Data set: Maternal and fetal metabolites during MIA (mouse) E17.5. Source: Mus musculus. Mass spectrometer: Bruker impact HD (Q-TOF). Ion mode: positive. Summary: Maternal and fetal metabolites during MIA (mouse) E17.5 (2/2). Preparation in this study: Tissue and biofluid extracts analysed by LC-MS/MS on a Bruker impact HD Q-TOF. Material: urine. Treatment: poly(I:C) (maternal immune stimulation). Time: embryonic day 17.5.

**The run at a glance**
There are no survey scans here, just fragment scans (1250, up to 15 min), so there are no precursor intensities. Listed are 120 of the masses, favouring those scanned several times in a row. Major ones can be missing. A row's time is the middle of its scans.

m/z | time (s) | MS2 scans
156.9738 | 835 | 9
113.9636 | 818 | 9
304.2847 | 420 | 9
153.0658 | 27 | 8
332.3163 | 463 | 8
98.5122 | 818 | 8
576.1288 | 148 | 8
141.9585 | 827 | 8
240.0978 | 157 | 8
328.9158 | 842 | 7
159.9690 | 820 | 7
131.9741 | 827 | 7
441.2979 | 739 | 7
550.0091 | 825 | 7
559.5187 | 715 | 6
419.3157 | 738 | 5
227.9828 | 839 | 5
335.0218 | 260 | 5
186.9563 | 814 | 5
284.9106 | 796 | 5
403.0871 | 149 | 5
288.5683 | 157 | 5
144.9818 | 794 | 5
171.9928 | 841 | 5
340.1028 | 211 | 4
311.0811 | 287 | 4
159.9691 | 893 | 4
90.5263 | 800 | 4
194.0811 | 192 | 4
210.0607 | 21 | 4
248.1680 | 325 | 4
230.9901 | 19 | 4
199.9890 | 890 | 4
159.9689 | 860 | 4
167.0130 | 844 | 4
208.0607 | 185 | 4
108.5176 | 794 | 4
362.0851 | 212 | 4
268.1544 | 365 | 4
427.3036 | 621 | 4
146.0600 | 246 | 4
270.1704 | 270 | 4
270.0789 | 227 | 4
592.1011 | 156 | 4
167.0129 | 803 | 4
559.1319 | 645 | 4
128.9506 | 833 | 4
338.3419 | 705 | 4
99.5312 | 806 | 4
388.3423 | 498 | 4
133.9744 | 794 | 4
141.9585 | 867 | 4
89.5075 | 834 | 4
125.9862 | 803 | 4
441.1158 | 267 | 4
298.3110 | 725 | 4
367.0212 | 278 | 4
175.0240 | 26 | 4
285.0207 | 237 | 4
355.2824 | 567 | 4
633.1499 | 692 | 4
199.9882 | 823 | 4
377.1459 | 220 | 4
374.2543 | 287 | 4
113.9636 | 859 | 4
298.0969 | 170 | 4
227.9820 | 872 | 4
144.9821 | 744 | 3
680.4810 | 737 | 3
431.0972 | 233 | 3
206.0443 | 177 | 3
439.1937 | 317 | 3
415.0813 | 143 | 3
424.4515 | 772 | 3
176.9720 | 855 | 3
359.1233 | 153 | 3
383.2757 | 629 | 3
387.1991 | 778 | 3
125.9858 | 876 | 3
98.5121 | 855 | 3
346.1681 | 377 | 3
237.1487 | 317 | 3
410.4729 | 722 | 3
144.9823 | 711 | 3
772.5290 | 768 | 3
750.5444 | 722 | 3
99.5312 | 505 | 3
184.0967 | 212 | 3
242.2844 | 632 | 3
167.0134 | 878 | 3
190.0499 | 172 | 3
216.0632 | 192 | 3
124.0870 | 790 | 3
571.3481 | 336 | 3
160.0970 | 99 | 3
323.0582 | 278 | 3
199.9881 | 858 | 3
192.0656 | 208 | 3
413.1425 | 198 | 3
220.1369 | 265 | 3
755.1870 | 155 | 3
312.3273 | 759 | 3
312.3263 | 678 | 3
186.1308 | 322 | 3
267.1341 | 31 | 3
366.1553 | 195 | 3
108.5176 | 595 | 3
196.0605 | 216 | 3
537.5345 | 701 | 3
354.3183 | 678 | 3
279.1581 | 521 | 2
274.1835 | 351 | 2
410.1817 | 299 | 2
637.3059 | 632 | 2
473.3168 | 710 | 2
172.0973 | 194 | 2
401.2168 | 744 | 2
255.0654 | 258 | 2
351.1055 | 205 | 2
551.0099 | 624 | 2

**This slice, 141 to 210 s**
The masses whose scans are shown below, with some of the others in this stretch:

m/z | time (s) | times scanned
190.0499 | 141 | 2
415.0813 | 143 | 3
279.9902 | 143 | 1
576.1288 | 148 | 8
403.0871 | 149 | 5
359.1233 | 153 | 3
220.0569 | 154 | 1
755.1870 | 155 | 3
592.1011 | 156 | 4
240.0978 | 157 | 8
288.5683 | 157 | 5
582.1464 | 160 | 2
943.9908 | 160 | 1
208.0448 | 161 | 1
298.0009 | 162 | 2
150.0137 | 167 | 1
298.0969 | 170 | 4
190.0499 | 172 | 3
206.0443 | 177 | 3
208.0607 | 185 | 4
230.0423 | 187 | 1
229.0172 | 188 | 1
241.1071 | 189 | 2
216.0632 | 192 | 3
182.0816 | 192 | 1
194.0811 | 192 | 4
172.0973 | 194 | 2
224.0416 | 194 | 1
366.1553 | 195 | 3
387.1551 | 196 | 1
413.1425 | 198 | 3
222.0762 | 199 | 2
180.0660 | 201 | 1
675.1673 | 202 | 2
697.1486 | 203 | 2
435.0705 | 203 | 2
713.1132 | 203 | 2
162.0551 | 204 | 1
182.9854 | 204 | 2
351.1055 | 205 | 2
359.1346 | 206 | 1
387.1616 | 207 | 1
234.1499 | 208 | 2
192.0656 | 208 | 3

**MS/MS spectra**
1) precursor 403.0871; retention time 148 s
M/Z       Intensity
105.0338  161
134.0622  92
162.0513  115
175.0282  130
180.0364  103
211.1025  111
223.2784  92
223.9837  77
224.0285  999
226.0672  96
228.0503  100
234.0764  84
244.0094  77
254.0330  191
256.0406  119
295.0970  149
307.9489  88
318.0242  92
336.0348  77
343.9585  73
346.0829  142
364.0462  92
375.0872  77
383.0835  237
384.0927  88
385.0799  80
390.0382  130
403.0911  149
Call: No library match. Formula: undetermined.

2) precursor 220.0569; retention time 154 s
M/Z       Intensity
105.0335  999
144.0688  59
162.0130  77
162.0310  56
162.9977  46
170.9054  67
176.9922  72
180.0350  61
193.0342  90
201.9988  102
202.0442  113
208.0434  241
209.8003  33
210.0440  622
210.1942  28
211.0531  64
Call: Tentative composition C9H11NNaO4+. This ion alone may not settle the call.

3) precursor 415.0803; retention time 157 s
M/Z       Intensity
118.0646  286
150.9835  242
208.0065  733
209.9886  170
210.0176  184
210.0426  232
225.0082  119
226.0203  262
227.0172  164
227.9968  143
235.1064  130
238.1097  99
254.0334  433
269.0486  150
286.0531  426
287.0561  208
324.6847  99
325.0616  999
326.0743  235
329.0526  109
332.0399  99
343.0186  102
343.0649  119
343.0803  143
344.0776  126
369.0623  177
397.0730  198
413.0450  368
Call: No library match. Formula candidates: C16H19N2O9S+ 0.59. If right, neutral C16H18N2O9S, [M+H]+. Under C16H19N2O9S+: assigned product ions: 397.0730 C16H17N2O8S+, 344.0776 C14H18NO7S+, 332.0399 C15H10NO8+, 286.0531 C15H12NO3S+, 269.0486 C12H13O5S+, 254.0334 C7H12NO7S+, 235.1064 C12H15N2O3+, 227.9968 C8H6NO5S+, 226.0203 C5H8NO9+, 225.0082 C6H9O7S+, 210.0426 C6H12NO5S+, 209.9886 C4H4NO9+, 208.0065 C9H6NO3S+, 118.0646 C8H8N+.

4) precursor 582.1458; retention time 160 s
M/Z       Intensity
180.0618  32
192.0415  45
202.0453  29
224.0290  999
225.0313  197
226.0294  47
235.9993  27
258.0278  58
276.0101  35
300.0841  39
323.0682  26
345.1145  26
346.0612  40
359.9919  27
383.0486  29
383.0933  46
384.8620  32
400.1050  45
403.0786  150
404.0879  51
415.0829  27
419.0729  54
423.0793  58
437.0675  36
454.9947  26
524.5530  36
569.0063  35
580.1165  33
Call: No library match. Formula candidates: C23H29NNaO15+ 0.11.

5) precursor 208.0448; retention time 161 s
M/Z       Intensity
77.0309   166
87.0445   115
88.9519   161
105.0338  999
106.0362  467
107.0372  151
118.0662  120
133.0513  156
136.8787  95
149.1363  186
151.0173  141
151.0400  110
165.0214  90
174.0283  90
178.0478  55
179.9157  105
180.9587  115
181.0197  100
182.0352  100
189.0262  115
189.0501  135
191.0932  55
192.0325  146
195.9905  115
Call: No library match. Formula: undetermined.

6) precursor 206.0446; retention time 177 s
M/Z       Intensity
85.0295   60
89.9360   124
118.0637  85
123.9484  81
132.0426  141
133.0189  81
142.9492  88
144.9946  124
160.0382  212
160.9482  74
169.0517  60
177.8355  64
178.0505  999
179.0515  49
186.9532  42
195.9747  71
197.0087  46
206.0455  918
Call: Ion C10H8NO4+, likely [M+H]+ of C10H7NO4; structure open. This scan alone may not settle the call.
Possible structures for C10H7NO4 [M+H]+ (probability): xanthurenic acid, O=C(O)c1cc(O)c2cccc(O)c2n1: 0.14 | none of these: 0.86
Peaks: 206.0455 C10H8NO4+ (precursor) | 178.0505 C9H8NO3+ (CO lost) | 160.0382 C9H6NO2+ (CH2O2 lost) | 85.0295 C4H5O2+

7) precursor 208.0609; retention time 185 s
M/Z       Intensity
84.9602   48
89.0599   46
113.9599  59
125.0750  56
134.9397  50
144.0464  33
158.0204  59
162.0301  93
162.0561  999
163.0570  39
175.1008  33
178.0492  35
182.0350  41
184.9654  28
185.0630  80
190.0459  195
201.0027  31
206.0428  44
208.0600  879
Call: Ion C10H10NO4+, likely [M+H]+ of C10H9NO4; structure open. This scan alone may not settle the call.
Peaks: 208.0600 C10H10NO4+ (precursor) | 162.0561 C9H8NO2+ (CH2O2 lost)

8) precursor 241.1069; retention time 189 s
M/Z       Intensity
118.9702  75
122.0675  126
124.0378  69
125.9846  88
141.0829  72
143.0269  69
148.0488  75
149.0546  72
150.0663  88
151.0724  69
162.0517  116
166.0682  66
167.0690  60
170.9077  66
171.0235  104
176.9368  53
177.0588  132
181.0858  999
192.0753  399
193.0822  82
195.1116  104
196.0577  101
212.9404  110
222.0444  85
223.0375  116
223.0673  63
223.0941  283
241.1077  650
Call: Ion C12H17O5+, likely [M+H]+ of C12H16O5; structure open.

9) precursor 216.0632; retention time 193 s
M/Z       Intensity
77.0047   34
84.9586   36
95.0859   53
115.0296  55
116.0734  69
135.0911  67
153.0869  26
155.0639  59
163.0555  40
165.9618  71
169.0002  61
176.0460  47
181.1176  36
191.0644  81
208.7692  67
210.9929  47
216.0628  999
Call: Ion formula C10H11NNaO3+; adduct and structure open. This ion alone may not settle the call.

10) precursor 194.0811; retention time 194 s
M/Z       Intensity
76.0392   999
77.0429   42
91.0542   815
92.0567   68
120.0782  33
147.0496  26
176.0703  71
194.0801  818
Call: Level 2: Phenylacetylglycine | C10H11NO3 | [M+H]+ | O=C(O)CNC(=O)Cc1ccccc1. (Organic acids and derivatives / Carboxylic acids and derivatives).
Peaks: 194.0801 C10H12NO3+ (precursor) | 176.0703 C10H10NO2+ (H2O lost) | 91.0542 C7H7+ benzyl/tropylium | 76.0392 C2H6NO2+

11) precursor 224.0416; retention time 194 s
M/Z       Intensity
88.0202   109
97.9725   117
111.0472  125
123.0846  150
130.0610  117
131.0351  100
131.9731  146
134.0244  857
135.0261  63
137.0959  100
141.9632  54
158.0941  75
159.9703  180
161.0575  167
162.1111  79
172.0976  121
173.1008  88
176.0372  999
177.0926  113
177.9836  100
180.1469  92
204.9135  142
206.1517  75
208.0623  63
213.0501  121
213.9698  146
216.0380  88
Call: Tentative composition C7H14NO3S2+. This scan alone may not settle the call. Much of the strong signal is not assigned to this ion.

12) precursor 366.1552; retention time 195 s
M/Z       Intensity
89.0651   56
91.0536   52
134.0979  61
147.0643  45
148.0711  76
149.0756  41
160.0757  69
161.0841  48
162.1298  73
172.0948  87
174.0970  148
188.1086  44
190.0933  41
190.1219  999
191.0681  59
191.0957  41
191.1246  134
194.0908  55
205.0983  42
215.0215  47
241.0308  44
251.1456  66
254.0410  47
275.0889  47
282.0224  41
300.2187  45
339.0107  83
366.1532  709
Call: Tentative composition C18H24NO7+.
Peaks: 366.1532 C18H24NO7+ (precursor) | 190.1219 C12H16NO+ | 188.1086 C12H14NO+ | 160.0757 C10H10NO+ | 147.0643 C6H11O4+ | 91.0536 C7H7+

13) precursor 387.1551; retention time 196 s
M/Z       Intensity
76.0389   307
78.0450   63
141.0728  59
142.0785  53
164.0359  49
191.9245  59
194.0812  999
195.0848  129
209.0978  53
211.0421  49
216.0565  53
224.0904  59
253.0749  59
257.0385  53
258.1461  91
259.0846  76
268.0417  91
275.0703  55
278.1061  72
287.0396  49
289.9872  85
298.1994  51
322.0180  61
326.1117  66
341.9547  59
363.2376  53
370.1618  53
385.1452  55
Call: Elutes with scan 10, and together they fit one molecule, C10H11NO3, as [M+H]+ there and [2M+H]+ here. The ion is then C20H23N2O6+.
Peaks: 275.0703 C18H11O3+ | 224.0904 C11H14NO4+ | 209.0978 C15H13O+ | 194.0812 C10H12NO3+ | 76.0389 C2H6NO2+

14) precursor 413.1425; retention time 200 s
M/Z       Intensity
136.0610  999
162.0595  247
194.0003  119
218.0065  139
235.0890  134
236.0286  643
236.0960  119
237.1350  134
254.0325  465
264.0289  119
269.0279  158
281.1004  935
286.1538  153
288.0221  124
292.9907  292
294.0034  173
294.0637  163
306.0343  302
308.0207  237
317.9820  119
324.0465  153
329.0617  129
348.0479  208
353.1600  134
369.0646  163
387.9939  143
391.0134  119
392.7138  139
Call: [M+H]+ of C15H20N6O8; best candidate, uncertain: N6-Threonylcarbamoyladenosine, CC(O)C(NC(=O)Nc1ncnc2c1ncn2C1OC(CO)C(O)C1O)C(=O)O.
Possible structures for C15H20N6O8 [M+H]+ (probability): N6-Threonylcarbamoyladenosine, CC(O)C(NC(=O)Nc1ncnc2c1ncn2C1OC(CO)C(O)C1O)C(=O)O: 0.60 | none of these: 0.40
Peaks: 329.0617 C13H9N6O5+ | 324.0465 C12H10N3O8+ (C3H11N3 lost) | 306.0343 C12H8N3O7+ | 294.0637 C14H8N5O3+ | 288.0221 C7H6N5O8+ | 281.1004 C10H13N6O4+

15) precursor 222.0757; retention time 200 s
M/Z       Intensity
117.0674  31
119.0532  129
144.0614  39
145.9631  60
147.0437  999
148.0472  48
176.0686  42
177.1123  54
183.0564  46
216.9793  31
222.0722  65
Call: Tentative composition C11H12NO4+. This scan alone may not settle the call.
Peaks: 147.0437 C9H7O2+ (C2H5NO2 lost)

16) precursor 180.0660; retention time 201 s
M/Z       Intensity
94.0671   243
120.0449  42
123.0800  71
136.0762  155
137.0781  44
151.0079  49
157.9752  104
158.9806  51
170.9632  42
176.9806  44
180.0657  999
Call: Ion formula C9H10NO3+; adduct and structure open.

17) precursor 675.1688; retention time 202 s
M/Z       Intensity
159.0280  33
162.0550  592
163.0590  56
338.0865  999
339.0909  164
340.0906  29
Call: Tentative composition C30H31N2O16+.
Peaks: 338.0865 C15H16NO8+ | 162.0550 C9H8NO2+

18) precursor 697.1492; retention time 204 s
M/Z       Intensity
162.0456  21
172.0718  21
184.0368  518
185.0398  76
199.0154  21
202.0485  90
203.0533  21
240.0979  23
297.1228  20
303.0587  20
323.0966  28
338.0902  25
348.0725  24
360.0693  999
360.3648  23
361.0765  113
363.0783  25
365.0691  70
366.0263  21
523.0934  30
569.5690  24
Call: Tentative composition C30H30N2NaO16+. Class: Organooxygen compounds.
Peaks: 184.0368 C9H7NNaO2+

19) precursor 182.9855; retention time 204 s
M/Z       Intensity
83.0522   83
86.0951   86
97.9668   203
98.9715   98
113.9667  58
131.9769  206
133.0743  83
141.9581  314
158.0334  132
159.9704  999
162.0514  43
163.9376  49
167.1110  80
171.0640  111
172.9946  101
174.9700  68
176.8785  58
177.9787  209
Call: Reads as inorganic or metal-containing ion.

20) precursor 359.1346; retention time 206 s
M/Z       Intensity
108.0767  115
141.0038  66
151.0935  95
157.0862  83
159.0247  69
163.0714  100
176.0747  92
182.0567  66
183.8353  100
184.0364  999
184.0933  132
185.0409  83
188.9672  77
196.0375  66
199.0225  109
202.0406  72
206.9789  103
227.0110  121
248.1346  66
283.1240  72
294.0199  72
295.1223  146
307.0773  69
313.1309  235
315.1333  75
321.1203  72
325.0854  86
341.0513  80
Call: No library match. Formula: undetermined. Mass differences fit CH2O2 to 313.1309.

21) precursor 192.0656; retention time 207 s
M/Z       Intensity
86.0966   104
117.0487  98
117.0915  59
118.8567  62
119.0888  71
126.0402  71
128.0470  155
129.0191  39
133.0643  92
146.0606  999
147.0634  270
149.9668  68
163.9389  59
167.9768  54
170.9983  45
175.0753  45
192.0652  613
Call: Likely (2-oxo-2,3-dihydro-1H-indol-3-yl)acetic acid, O=C(O)CC1C(O)=Nc2ccccc21 (C10H9NO3, [M+H]+). Class: Indoles and derivatives. This scan alone may not settle the call.
Possible structures for C10H9NO3 [M+H]+ (probability): (2-oxo-2,3-dihydro-1H-indol-3-yl)acetic acid, O=C(O)CC1C(O)=Nc2ccccc21: 0.73 | 4-hydroxy-1,2-dihydroquinoline-2-carboxylic acid, O=C(O)C1C=C(O)c2ccccc2N1: 0.03 | none of these: 0.24
Peaks: 192.0652 C10H10NO3+ (precursor) | 146.0606 C9H8NO+ (CH2O2 lost) | 133.0643 C9H9O+ (CHNO2 lost)

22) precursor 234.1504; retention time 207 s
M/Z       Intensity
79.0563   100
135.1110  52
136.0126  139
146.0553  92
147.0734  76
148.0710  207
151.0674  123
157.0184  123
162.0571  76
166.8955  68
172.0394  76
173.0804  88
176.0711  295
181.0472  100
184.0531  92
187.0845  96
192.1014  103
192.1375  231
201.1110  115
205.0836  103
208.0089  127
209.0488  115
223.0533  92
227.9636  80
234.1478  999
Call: Ion formula C14H20NO2+; adduct and structure open. This scan alone may not settle the call.

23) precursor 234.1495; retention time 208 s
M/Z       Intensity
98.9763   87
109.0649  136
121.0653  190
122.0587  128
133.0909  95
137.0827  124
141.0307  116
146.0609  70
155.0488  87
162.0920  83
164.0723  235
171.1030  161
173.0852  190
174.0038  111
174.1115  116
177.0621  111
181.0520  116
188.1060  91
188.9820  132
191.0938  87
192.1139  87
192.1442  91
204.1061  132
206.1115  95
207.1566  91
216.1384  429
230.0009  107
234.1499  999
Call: Ion formula C14H20NO2+; adduct and structure open.

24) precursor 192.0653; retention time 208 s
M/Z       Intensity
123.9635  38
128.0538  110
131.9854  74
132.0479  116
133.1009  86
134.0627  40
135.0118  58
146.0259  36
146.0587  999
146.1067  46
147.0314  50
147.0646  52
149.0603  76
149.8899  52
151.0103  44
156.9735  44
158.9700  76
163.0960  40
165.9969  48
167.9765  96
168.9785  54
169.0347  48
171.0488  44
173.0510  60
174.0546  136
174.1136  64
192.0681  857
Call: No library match. Formula candidates: C10H10NO3+ 0.96. If right, neutral C10H9NO3, [M+H]+. Under C10H10NO3+: assigned ions: 174.0546 C10H8NO2+, 149.0603 C9H9O2+, 146.0587 C9H8NO+. Mass differences fit H2O to 174.0546, CH2O2 to 146.0587.

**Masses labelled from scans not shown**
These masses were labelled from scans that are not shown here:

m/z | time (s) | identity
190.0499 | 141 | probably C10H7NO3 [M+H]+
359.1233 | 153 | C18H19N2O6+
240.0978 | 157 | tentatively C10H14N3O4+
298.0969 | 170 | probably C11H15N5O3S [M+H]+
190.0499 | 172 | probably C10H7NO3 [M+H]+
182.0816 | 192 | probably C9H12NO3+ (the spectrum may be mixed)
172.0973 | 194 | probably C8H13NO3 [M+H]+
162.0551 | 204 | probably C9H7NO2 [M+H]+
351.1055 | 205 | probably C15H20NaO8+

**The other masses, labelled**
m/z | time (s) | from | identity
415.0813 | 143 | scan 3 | unknown
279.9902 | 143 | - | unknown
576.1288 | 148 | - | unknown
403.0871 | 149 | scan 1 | unknown
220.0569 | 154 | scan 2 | tentatively C9H11NNaO4+
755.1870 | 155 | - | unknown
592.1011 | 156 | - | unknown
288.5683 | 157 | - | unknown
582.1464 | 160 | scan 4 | unknown
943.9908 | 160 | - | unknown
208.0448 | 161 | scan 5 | unknown
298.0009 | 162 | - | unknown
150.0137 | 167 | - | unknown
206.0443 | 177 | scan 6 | probably C10H7NO4 [M+H]+
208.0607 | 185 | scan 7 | probably C10H9NO4 [M+H]+
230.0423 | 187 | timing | probably [M+Na]+ of the molecule that gives 208.0607 (C10H9NO4)
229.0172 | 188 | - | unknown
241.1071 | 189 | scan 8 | probably C12H16O5 [M+H]+
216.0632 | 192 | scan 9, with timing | probably [M+Na]+ of the molecule that gives 194.0811 (putatively Phenylacetylglycine)
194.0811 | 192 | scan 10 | putatively Phenylacetylglycine, C10H11NO3 [M+H]+
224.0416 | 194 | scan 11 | tentatively C7H14NO3S2+ (the spectrum may be mixed)
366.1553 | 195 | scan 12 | tentatively C18H24NO7+
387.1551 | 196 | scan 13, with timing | probably [2M+H]+ of the molecule that gives 194.0811 (putatively Phenylacetylglycine)
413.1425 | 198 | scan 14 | tentatively N6-Threonylcarbamoyladenosine, C15H20N6O8 [M+H]+
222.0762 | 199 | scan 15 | tentatively C11H12NO4+
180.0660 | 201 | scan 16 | probably C9H10NO3+
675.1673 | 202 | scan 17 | tentatively C30H31N2O16+
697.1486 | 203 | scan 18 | tentatively C30H30N2NaO16+
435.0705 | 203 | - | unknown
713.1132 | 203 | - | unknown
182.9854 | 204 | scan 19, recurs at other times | probably an inorganic or metal-containing ion (perhaps background, or a peak's tail)
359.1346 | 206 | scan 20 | unknown
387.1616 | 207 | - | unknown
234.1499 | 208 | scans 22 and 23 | probably C14H20NO2+
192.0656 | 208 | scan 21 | likely (2-oxo-2,3-dihydro-1H-indol-3-yl)acetic acid, C10H9NO3 [M+H]+

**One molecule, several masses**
- At 185 s, 2 masses probably come from one molecule, C10H9NO4: 208.0607 [M+H]+ and 230.0423 [M+Na]+.
- At 192 s, 3 masses probably come from one molecule, putatively Phenylacetylglycine (C10H11NO3): 194.0811 [M+H]+, 216.0632 [M+Na]+ and 387.1551 [2M+H]+.